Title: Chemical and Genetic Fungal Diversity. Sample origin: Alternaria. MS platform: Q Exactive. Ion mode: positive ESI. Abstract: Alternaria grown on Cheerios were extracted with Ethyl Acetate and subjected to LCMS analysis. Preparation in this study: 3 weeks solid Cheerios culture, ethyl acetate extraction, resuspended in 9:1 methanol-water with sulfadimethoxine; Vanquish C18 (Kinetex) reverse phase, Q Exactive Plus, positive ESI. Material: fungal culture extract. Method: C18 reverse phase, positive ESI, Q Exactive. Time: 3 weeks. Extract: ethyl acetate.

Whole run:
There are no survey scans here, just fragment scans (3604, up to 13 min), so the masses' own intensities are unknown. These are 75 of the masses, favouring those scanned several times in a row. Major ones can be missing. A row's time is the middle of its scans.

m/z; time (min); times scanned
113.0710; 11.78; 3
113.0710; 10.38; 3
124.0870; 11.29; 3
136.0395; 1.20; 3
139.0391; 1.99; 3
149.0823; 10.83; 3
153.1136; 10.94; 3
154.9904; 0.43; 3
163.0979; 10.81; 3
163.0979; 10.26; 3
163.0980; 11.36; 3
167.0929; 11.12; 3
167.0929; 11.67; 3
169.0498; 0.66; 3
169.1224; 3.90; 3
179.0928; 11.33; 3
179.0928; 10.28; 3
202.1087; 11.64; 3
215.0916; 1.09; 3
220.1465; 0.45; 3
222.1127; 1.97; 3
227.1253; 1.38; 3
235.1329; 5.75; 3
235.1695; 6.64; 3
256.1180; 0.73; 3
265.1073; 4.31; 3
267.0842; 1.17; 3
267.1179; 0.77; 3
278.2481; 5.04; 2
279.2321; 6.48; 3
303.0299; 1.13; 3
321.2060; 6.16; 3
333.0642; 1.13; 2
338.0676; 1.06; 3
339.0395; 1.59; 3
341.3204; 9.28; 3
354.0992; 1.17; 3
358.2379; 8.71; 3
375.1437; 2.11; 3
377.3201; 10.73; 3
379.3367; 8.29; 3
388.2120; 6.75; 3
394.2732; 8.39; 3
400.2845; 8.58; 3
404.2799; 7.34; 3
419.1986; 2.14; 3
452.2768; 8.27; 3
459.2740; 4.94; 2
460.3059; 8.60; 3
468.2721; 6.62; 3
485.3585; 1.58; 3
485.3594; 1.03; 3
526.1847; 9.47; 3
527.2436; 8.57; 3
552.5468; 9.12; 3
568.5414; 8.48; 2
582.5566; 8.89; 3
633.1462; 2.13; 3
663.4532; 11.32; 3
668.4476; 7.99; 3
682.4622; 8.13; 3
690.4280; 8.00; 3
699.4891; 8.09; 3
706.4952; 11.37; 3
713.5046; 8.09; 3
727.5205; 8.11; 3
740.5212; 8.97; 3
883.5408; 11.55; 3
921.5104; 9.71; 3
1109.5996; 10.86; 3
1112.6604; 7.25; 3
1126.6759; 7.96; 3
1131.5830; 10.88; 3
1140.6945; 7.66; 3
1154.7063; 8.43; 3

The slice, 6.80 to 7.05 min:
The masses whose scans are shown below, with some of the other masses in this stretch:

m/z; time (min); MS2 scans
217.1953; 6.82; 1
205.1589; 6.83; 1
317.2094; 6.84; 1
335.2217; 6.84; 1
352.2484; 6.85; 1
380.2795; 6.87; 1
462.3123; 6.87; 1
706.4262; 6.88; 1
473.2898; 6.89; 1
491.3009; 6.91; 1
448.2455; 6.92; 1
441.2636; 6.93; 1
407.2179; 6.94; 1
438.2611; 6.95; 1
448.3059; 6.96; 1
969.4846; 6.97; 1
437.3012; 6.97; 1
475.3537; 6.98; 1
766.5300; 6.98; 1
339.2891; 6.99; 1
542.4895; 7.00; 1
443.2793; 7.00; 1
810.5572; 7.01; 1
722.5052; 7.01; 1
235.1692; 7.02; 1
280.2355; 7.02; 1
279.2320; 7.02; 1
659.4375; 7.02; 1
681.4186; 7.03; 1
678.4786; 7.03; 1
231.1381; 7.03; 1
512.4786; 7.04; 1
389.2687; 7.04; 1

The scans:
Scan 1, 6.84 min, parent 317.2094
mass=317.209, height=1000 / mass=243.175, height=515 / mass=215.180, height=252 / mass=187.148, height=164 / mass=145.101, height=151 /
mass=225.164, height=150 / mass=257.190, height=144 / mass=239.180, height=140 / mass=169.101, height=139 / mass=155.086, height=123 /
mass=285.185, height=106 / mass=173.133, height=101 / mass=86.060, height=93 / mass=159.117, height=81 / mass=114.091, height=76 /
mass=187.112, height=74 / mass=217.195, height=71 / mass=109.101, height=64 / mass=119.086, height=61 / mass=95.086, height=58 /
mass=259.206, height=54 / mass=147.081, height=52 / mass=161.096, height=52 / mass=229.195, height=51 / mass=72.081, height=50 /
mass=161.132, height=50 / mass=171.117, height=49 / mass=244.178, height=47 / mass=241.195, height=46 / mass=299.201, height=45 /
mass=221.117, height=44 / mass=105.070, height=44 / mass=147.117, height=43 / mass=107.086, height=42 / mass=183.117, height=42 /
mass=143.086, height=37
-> Tentatively the lipid FA 18:3;O (C18H30O3, [M+Na]+). This ion alone may not settle the call.
Annotated peaks: 317.209 C18H30NaO3+ precursor | 259.206 C18H27O+ | 257.190 C18H25O+ | 243.175 C17H23O+ | 241.195 C18H25+ | 239.180 C18H23+ | 229.195 C17H25+ | 225.164 C17H21+ | 217.195 C16H25+ (C2H5NaO3 lost) | 215.180 C16H23+ | 187.148 C14H19+ | 173.133 C13H17+ | 171.117 C13H15+ | 169.101 C13H13+ | 161.132 C12H17+ (C6H13NaO3 lost) | 161.096 C11H13O+ | 159.117 C12H15+ | 155.086 C12H11+ | 147.117 C11H15+ (C7H15NaO3 lost) | 147.081 C10H11O+ | 145.101 C11H13+ | 143.086 C11H11+ | 119.086 C9H11+ (C9H19NaO3 lost) | 109.101 C8H13+ | 107.086 C8H11+ | 105.070 C8H9+ | 95.086 C7H11+

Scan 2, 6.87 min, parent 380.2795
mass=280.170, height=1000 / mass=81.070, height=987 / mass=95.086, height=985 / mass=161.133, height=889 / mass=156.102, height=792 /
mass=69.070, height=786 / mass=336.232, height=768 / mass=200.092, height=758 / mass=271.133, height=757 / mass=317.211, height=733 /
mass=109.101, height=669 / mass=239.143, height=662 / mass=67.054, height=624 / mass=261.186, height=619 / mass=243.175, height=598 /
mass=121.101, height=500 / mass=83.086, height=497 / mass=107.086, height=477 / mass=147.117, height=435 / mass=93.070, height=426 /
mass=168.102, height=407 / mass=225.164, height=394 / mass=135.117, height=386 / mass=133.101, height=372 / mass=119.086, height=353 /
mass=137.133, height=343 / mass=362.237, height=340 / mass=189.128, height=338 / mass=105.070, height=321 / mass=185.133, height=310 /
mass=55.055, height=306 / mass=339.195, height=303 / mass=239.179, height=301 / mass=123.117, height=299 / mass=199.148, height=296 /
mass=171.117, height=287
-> Composition C22H38NO4+; not identified further.
Annotated peaks: 317.211 C20H29O3+ | 261.186 C17H25O2+ (C5H13NO2 lost) | 200.092 C9H14NO4+ (C13H24 lost) | 199.148 C15H19+ | 189.128 C13H17O+ (C9H21NO3 lost) | 185.133 C14H17+ | 171.117 C13H15+ | 168.102 C9H14NO2+ | 161.133 C12H17+ | 156.102 C8H14NO2+ | 147.117 C11H15+ | 137.133 C10H17+ | 135.117 C10H15+ | 133.101 C10H13+ | 123.117 C9H15+ | 119.086 C9H11+ | 109.101 C8H13+ | 107.086 C8H11+ | 105.070 C8H9+ | 95.086 C7H11+ | 93.070 C7H9+ | 83.086 C6H11+ | 81.070 C6H9+ | 69.070 C5H9+ | 67.054 C5H7+ | 55.055 C4H7+

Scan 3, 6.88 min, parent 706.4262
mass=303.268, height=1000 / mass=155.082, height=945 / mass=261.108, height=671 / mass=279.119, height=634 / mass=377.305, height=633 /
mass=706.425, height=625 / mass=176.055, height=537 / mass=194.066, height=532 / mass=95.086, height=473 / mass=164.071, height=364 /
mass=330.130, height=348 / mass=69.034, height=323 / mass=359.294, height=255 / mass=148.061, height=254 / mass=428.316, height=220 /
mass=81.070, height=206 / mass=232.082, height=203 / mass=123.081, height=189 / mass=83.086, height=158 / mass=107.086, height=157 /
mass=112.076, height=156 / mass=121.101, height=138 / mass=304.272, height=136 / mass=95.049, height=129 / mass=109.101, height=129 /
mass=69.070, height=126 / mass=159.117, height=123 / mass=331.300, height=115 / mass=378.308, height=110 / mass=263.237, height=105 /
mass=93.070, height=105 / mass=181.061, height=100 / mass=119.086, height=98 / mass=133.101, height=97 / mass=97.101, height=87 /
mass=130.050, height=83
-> Tentative composition C35H61N3NaO10+. This ion alone may not settle the call.
Annotated peaks: 706.425 C35H61N3NaO10+ precursor | 428.316 C27H42NO3+ | 377.305 C24H41O3+ | 359.294 C24H39O2+ | 331.300 C23H39O+ | 330.130 C13H20N3O7+ | 303.268 C21H35O+ | 279.119 C10H19N2O7+ | 263.237 C18H31O+ | 261.108 C10H17N2O6+ | 232.082 C9H14NO6+ | 194.066 C6H12NO6+ | 181.061 C8H9N2O3+ | 176.055 C6H10NO5+ | 164.071 C9H10NO2+ | 159.117 C12H15+ | 155.082 C7H11N2O2+ | 148.061 C5H10NO4+ | 133.101 C10H13+ | 130.050 C5H8NO3+ | 123.081 C8H11O+ | 119.086 C9H11+ | 112.076 C6H10NO+ | 109.101 C8H13+ | 107.086 C8H11+ | 97.101 C7H13+ | 95.086 C7H11+ | 95.049 C6H7O+ | 93.070 C7H9+ | 83.086 C6H11+ | 81.070 C6H9+ | 69.070 C5H9+ | 69.034 C4H5O+

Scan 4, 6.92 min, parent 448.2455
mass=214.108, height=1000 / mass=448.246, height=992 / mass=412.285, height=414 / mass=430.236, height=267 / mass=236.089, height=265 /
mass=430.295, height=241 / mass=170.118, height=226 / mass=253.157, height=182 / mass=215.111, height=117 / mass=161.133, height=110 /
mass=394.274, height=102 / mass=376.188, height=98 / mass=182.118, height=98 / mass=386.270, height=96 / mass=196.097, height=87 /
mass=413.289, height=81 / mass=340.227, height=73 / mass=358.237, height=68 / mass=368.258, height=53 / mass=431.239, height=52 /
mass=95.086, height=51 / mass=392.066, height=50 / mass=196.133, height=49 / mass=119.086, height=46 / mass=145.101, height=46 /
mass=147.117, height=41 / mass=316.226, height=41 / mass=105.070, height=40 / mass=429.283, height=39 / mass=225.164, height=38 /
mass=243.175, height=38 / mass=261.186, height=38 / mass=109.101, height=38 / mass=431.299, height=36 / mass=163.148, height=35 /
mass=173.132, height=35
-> Tentative composition C26H35NNaO4+. This ion alone may not settle the call.
Annotated peaks: 448.246 C26H35NNaO4+ precursor | 430.236 C26H33NNaO3+ (H2O lost) | 376.188 C22H27NNaO3+ (C4H8O lost) | 368.258 C24H34NO2+ (C2HNaO2 lost) | 358.237 C22H32NO3+ (C4H3NaO lost) | 340.227 C22H30NO2+ (C4H5NaO2 lost) | 316.226 C20H30NO2+ (C6H5NaO2 lost) | 253.157 C16H22NaO+ (C10H13NO3 lost) | 236.089 C10H15NNaO4+ | 214.108 C10H16NO4+ | 196.133 C11H18NO2+ | 196.097 C10H14NO3+ | 182.118 C10H16NO2+ | 170.118 C9H16NO2+ | 161.133 C12H17+ | 147.117 C11H15+ | 145.101 C11H13+ | 119.086 C9H11+ | 105.070 C8H9+ | 95.086 C7H11+

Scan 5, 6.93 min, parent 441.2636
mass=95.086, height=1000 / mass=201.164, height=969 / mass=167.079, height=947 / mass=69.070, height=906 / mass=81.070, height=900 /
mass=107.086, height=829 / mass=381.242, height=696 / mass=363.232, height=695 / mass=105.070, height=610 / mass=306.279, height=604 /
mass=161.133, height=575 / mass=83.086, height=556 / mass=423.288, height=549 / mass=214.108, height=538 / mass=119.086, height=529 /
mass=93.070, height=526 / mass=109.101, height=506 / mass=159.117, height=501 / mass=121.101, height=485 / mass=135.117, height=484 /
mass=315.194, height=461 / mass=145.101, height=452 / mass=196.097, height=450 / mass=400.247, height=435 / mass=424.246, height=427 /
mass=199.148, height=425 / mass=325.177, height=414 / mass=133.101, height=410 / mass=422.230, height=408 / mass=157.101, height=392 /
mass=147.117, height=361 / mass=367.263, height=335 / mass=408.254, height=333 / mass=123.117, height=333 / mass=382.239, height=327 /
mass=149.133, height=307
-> Tentative composition C27H37O5+.
Annotated peaks: 381.242 C25H33O3+ (C2H4O2 lost) | 367.263 C25H35O2+ (C2H2O3 lost) | 363.232 C25H31O2+ (C2H6O3 lost) | 201.164 C15H21+ | 199.148 C15H19+ | 161.133 C12H17+ | 159.117 C12H15+ | 157.101 C12H13+ | 149.133 C11H17+ | 147.117 C11H15+ | 145.101 C11H13+ | 135.117 C10H15+ | 133.101 C10H13+ | 123.117 C9H15+ | 119.086 C9H11+ | 109.101 C8H13+ | 107.086 C8H11+ | 105.070 C8H9+ | 95.086 C7H11+ | 93.070 C7H9+ | 83.086 C6H11+ | 81.070 C6H9+ | 69.070 C5H9+

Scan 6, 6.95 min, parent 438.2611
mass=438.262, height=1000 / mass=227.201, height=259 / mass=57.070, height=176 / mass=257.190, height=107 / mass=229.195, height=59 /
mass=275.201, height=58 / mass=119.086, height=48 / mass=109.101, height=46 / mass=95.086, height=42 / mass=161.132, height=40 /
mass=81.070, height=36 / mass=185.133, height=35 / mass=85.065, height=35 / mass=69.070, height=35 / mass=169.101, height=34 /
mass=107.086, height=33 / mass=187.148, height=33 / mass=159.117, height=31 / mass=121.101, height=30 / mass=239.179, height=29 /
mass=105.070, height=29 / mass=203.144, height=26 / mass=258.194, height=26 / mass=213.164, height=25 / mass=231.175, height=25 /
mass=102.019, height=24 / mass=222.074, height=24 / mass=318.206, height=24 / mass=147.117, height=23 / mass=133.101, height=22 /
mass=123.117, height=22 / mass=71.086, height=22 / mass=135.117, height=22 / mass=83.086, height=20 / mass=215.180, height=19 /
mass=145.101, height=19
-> C25H37NNaO4+; most likely C25H37NO4 as [M+Na]+. No structure assigned. This ion alone may not settle the call.
Annotated peaks: 438.262 C25H37NNaO4+ precursor | 318.206 C19H28NO3+ (C6H9NaO lost) | 275.201 C18H27O2+ (C7H10NNaO2 lost) | 257.190 C18H25O+ (C7H12NNaO3 lost) | 239.179 C18H23+ (C7H14NNaO4 lost) | 231.175 C16H23O+ | 229.195 C17H25+ | 227.201 C14H27O2+ | 222.074 C9H13NNaO4+ | 215.180 C16H23+ | 213.164 C16H21+ | 203.144 C14H19O+ | 187.148 C14H19+ | 185.133 C14H17+ | 169.101 C13H13+ | 161.132 C12H17+ | 159.117 C12H15+ | 147.117 C11H15+ | 145.101 C11H13+ | 135.117 C10H15+ | 133.101 C10H13+ | 123.117 C9H15+ | 119.086 C9H11+ | 109.101 C8H13+ | 107.086 C8H11+ | 105.070 C8H9+ | 102.019 C3H4NO3+ | 95.086 C7H11+ | 85.065 C5H9O+ | 83.086 C6H11+ | 81.070 C6H9+ | 71.086 C5H11+ | 69.070 C5H9+ | 57.070 C4H9+

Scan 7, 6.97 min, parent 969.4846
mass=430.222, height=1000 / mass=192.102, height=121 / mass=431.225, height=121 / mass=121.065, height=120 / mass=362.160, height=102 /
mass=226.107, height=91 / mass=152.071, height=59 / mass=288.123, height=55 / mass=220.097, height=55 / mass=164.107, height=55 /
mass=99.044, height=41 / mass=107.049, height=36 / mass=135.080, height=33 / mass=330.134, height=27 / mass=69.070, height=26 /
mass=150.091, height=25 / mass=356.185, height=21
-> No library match. No confident formula. Small ions: 164.107 C10H14NO+, 152.071 C8H10NO2+, 121.065 C8H9O+.

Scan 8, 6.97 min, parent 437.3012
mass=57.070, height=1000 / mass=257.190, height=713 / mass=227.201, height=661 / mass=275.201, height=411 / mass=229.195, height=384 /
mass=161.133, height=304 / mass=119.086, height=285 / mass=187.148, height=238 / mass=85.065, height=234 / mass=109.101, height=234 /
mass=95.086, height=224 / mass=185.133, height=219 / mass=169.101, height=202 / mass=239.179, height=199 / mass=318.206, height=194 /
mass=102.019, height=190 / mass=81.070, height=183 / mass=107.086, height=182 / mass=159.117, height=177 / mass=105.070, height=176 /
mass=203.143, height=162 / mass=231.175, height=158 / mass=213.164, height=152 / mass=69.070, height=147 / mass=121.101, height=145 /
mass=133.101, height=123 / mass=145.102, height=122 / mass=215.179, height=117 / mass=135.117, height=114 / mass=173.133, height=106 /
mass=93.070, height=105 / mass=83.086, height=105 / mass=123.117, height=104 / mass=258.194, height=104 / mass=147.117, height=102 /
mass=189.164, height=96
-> C24H41N2O5+; most likely C24H37NO5 as [M+NH4]+. No structure assigned.
Annotated peaks: 318.206 C19H28NO3+ (C5H13NO2 lost) | 275.201 C18H27O2+ (C6H14N2O3 lost) | 257.190 C18H25O+ (C6H16N2O4 lost) | 239.179 C18H23+ | 231.175 C16H23O+ | 229.195 C17H25+ | 227.201 C14H27O2+ | 215.179 C16H23+ | 213.164 C16H21+ | 203.143 C14H19O+ | 189.164 C14H21+ | 187.148 C14H19+ | 185.133 C14H17+ | 173.133 C13H17+ | 169.101 C13H13+ | 161.133 C12H17+ | 159.117 C12H15+ | 147.117 C11H15+ | 145.102 C11H13+ | 135.117 C10H15+ | 133.101 C10H13+ | 123.117 C9H15+ | 119.086 C9H11+ | 109.101 C8H13+ | 107.086 C8H11+ | 105.070 C8H9+ | 102.019 C3H4NO3+ | 95.086 C7H11+ | 93.070 C7H9+ | 85.065 C5H9O+ | 83.086 C6H11+ | 81.070 C6H9+ | 69.070 C5H9+ | 57.070 C4H9+

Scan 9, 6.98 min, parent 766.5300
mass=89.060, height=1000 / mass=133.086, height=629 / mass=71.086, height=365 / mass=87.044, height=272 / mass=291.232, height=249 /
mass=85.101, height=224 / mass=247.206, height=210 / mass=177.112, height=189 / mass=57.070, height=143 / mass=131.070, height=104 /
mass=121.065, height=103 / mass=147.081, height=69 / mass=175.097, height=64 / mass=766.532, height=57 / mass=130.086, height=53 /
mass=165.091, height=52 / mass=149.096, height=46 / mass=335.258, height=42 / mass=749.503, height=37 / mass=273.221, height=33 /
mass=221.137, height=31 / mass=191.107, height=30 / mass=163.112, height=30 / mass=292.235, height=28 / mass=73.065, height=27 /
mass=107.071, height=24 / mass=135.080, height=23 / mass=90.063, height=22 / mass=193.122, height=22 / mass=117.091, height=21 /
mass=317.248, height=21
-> [M+NH4]+ of C39H72O13; a weak lead is CCCCCCCCCc1ccc(OCCOCCOCCOCCOCCOCCOCCOCCOCCOCCOCCOCCO)cc1 or something close to it.
Structure candidates for C39H72O13 [M+NH4]+, most likely first: 33% CCCCCCCCCc1ccc(OCCOCCOCCOCCOCCOCCOCCOCCOCCOCCOCCOCCO)cc1 | 4% CCCCCCC(C)(C)c1ccc(OCCOCCOCCOCCOCCOCCOCCOCCOCCOCCOCCOCCO)cc1 | 63% something else
Annotated peaks: 766.532 C39H76NO13+ precursor | 335.258 C21H35O3+ | 291.232 C19H31O2+ | 247.206 C17H27O+ | 177.112 C8H17O4+ | 175.097 C8H15O4+ | 165.091 C10H13O2+ | 149.096 C10H13O+ | 147.081 C10H11O+ | 133.086 C6H13O3+ | 131.070 C6H11O3+ | 121.065 C8H9O+ | 89.060 C4H9O2+ | 87.044 C4H7O2+ | 85.101 C6H13+ | 71.086 C5H11+ | 57.070 C4H9+

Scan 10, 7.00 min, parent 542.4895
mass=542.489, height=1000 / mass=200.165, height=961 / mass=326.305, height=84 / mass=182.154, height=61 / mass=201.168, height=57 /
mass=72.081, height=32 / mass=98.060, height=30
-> Tentative composition C31H64N3O4+.
Annotated peaks: 542.489 C31H64N3O4+ precursor | 326.305 C20H40NO2+ | 200.165 C11H22NO2+ | 182.154 C11H20NO+

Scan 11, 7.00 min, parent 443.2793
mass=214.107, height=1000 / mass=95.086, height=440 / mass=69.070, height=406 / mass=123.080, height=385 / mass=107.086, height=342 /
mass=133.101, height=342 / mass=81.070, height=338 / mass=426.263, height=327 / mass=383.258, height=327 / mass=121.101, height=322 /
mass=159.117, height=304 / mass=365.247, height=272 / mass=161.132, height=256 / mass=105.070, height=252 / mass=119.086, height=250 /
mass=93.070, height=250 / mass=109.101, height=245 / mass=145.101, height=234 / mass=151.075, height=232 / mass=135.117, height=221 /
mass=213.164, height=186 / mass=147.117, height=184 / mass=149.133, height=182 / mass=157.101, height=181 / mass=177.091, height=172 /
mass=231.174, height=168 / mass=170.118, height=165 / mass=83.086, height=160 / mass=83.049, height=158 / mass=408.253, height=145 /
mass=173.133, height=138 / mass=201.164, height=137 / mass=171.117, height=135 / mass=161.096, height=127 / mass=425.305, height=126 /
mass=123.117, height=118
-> Composition C27H39O5+; not identified further.
Annotated peaks: 383.258 C25H35O3+ (C2H4O2 lost) | 365.247 C25H33O2+ (C2H6O3 lost) | 231.174 C16H23O+ | 213.164 C16H21+ | 201.164 C15H21+ | 177.091 C11H13O2+ | 173.133 C13H17+ | 171.117 C13H15+ | 161.132 C12H17+ | 161.096 C11H13O+ | 159.117 C12H15+ | 157.101 C12H13+ | 151.075 C9H11O2+ | 149.133 C11H17+ | 147.117 C11H15+ | 145.101 C11H13+ | 135.117 C10H15+ | 133.101 C10H13+ | 123.117 C9H15+ | 123.080 C8H11O+ | 119.086 C9H11+ | 109.101 C8H13+ | 107.086 C8H11+ | 105.070 C8H9+ | 95.086 C7H11+ | 93.070 C7H9+ | 83.086 C6H11+ | 83.049 C5H7O+ | 81.070 C6H9+ | 69.070 C5H9+

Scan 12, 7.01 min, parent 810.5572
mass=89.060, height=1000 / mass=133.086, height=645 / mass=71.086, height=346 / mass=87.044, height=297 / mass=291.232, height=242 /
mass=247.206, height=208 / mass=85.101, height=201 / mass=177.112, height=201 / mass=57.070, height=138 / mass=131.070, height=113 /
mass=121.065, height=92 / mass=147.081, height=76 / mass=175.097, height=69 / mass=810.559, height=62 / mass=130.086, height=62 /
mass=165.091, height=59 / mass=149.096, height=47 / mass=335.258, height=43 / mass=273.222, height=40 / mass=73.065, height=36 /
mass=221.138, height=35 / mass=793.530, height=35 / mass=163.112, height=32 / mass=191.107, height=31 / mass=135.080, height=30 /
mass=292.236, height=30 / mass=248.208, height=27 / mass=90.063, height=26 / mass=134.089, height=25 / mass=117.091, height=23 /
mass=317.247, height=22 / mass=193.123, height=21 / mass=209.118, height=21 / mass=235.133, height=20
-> [M+NH4]+ of C41H76O14; a weak lead is CCCCCCCCCc1ccc(OCCOCCOCCOCCOCCOCCOCCOCCOCCOCCOCCOCCOCCO)cc1 or something close to it.
Structure candidates for C41H76O14 [M+NH4]+, most likely first: 23% CCCCCCCCCc1ccc(OCCOCCOCCOCCOCCOCCOCCOCCOCCOCCOCCOCCOCCO)cc1 | 5% CCCCCCC(C)(C)c1ccc(OCCOCCOCCOCCOCCOCCOCCOCCOCCOCCOCCOCCOCCO)cc1 | 5% CCC(C)CCC(CC)c1ccc(OCCOCCOCCOCCOCCOCCOCCOCCOCCOCCOCCOCCOCCO)cc1 | 3% CCCCCC(C)(CC)c1ccc(OCCOCCOCCOCCOCCOCCOCCOCCOCCOCCOCCOCCOCCO)cc1 | 64% something else
Annotated peaks: 810.559 C41H80NO14+ precursor | 335.258 C21H35O3+ | 291.232 C19H31O2+ | 273.222 C19H29O+ | 247.206 C17H27O+ | 177.112 C8H17O4+ | 175.097 C8H15O4+ | 165.091 C10H13O2+ | 149.096 C10H13O+ | 147.081 C10H11O+ | 133.086 C6H13O3+ | 131.070 C6H11O3+ | 121.065 C8H9O+ | 89.060 C4H9O2+ | 87.044 C4H7O2+ | 85.101 C6H13+ | 71.086 C5H11+ | 57.070 C4H9+

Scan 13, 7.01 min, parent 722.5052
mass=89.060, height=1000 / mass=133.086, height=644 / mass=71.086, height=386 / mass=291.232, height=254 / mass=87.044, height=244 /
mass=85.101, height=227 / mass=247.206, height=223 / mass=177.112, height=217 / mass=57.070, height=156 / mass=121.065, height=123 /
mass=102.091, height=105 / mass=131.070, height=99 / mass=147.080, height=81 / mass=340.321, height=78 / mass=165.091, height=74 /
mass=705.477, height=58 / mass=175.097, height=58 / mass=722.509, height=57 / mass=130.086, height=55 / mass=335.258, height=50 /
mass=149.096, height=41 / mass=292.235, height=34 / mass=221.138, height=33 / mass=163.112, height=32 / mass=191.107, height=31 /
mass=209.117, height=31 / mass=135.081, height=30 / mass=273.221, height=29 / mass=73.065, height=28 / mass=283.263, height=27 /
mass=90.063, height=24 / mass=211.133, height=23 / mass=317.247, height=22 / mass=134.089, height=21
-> [M+NH4]+ of C37H68O12; a weak lead is CCCCCCCCCc1ccc(OCCOCCOCCOCCOCCOCCOCCOCCOCCOCCOCCO)cc1 or something close to it. Class: Phenol ethers.
Structure candidates for C37H68O12 [M+NH4]+, most likely first: 37% CCCCCCCCCc1ccc(OCCOCCOCCOCCOCCOCCOCCOCCOCCOCCOCCO)cc1 | 11% CCCCCCC(C)(C)c1ccc(OCCOCCOCCOCCOCCOCCOCCOCCOCCOCCOCCO)cc1 | 6% CCC(C)CCC(CC)c1ccc(OCCOCCOCCOCCOCCOCCOCCOCCOCCOCCOCCO)cc1 | 46% something else
Annotated peaks: 722.509 C37H72NO12+ precursor | 705.477 C37H69O12+ (NH3 lost) | 340.321 C21H42NO2+ | 335.258 C21H35O3+ | 291.232 C19H31O2+ | 247.206 C17H27O+ | 177.112 C8H17O4+ | 175.097 C8H15O4+ | 165.091 C10H13O2+ | 149.096 C10H13O+ | 147.080 C10H11O+ | 133.086 C6H13O3+ | 131.070 C6H11O3+ | 121.065 C8H9O+ | 89.060 C4H9O2+ | 87.044 C4H7O2+ | 85.101 C6H13+ | 71.086 C5H11+ | 57.070 C4H9+

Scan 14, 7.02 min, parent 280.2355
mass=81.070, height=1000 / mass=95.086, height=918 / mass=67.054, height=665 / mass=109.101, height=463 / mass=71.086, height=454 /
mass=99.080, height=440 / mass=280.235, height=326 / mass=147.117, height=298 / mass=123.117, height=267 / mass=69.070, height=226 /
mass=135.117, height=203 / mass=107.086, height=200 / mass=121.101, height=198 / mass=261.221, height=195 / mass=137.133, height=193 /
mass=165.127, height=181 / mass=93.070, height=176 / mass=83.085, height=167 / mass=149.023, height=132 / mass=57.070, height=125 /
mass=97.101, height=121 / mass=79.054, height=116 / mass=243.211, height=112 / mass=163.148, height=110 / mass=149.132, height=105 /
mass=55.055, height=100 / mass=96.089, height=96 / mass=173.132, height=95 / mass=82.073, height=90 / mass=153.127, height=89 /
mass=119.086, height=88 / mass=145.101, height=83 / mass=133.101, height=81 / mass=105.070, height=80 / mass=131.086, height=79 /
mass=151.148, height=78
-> Tentative composition C18H31O2+. What was isolated is the M+1 isotope of that ion.

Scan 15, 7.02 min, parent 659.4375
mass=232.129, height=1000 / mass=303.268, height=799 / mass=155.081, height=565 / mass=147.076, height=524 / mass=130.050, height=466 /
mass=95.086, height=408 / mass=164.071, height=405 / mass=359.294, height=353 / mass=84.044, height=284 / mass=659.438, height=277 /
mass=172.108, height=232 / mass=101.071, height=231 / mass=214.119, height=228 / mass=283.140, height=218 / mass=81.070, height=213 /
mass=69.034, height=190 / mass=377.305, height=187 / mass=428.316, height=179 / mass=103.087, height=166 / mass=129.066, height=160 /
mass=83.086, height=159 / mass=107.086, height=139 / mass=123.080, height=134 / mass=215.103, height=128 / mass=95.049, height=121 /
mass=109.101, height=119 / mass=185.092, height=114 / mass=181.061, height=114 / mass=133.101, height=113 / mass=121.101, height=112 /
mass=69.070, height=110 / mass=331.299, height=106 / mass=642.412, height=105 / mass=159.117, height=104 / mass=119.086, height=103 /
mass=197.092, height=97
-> [M+H]+ of C36H58N4O7; a weak lead is Fusaristatin A, C=C1NC(=O)C(C)C(CCC(C)C(=O)C=CC(C)=CCCC(C)CCCCCC)OC(=O)C(CCC(N)=O)NC(=O)C(C)CNC1=O or something close to it.
Annotated peaks: 659.438 C36H59N4O7+ precursor | 642.412 C36H56N3O7+ (NH3 lost) | 428.316 C27H42NO3+ | 377.305 C24H41O3+ | 359.294 C24H39O2+ | 331.299 C23H39O+ | 303.268 C21H35O+ | 283.140 C12H19N4O4+ | 232.129 C9H18N3O4+ | 215.103 C9H15N2O4+ | 214.119 C9H16N3O3+ | 197.092 C9H13N2O3+ | 185.092 C8H13N2O3+ | 181.061 C8H9N2O3+ | 172.108 C7H14N3O2+ | 164.071 C9H10NO2+ | 159.117 C12H15+ | 155.081 C7H11N2O2+ | 147.076 C5H11N2O3+ | 133.101 C10H13+ | 130.050 C5H8NO3+ | 129.066 C5H9N2O2+ | 123.080 C8H11O+ | 119.086 C9H11+ | 109.101 C8H13+ | 107.086 C8H11+ | 103.087 C4H11N2O+ | 101.071 C4H9N2O+ | 95.086 C7H11+ | 95.049 C6H7O+ | 84.044 C4H6NO+ | 83.086 C6H11+ | 81.070 C6H9+ | 69.070 C5H9+ | 69.034 C4H5O+

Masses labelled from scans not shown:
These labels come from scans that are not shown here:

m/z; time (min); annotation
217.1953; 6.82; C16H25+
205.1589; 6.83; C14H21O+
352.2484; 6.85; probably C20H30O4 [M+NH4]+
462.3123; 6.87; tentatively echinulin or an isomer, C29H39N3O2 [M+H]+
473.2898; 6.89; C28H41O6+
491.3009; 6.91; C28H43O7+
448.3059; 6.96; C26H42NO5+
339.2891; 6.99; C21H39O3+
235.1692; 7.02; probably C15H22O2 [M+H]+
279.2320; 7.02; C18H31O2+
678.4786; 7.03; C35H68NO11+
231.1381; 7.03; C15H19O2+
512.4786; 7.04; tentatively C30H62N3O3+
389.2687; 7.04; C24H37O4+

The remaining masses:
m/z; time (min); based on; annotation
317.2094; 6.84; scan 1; tentatively FA 18:3;O, C18H30O3 [M+Na]+
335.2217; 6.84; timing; probably [M+H]+ of the molecule that gives 352.2484 (C20H30O4)
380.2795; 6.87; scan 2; C22H38NO4+
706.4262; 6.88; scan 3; tentatively C35H61N3NaO10+
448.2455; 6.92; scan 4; tentatively C26H35NNaO4+
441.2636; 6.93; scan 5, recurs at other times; tentatively C27H37O5+ (perhaps background, or a peak's tail)
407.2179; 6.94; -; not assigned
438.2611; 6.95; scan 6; probably C25H37NO4 [M+Na]+
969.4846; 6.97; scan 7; not assigned
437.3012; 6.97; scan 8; probably C24H37NO5 [M+NH4]+
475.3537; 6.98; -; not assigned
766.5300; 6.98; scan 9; tentatively CCCCCCCCCc1ccc(OCCOCCOCCOCCOCCOCCOCCOCCOCCOCCOCCOCCO)cc1 or an isomer, C39H72O13 [M+NH4]+, usually a lab contaminant
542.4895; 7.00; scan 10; tentatively C31H64N3O4+
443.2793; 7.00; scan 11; C27H39O5+
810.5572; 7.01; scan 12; tentatively CCCCCCCCCc1ccc(OCCOCCOCCOCCOCCOCCOCCOCCOCCOCCOCCOCCOCCO)cc1 or an isomer, C41H76O14 [M+NH4]+, usually a lab contaminant
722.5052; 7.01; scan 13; tentatively CCCCCCCCCc1ccc(OCCOCCOCCOCCOCCOCCOCCOCCOCCOCCOCCO)cc1 or an isomer, C37H68O12 [M+NH4]+, usually a lab contaminant
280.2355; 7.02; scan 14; perhaps an isotope peak of C18H31O2+
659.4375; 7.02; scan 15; tentatively Fusaristatin A or an isomer, C36H58N4O7 [M+H]+
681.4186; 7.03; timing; probably [M+Na]+ of the molecule that gives 659.4375 (tentatively Fusaristatin A or an isomer)

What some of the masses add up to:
- At 6.85 min, 2 masses probably come from one molecule, C20H30O4: 352.2484 [M+NH4]+ and 335.2217 [M+H]+.
- At 7.02 min, 2 masses probably come from one molecule, tentatively Fusaristatin A or an isomer (C36H58N4O7): 659.4375 [M+H]+ and 681.4186 [M+Na]+.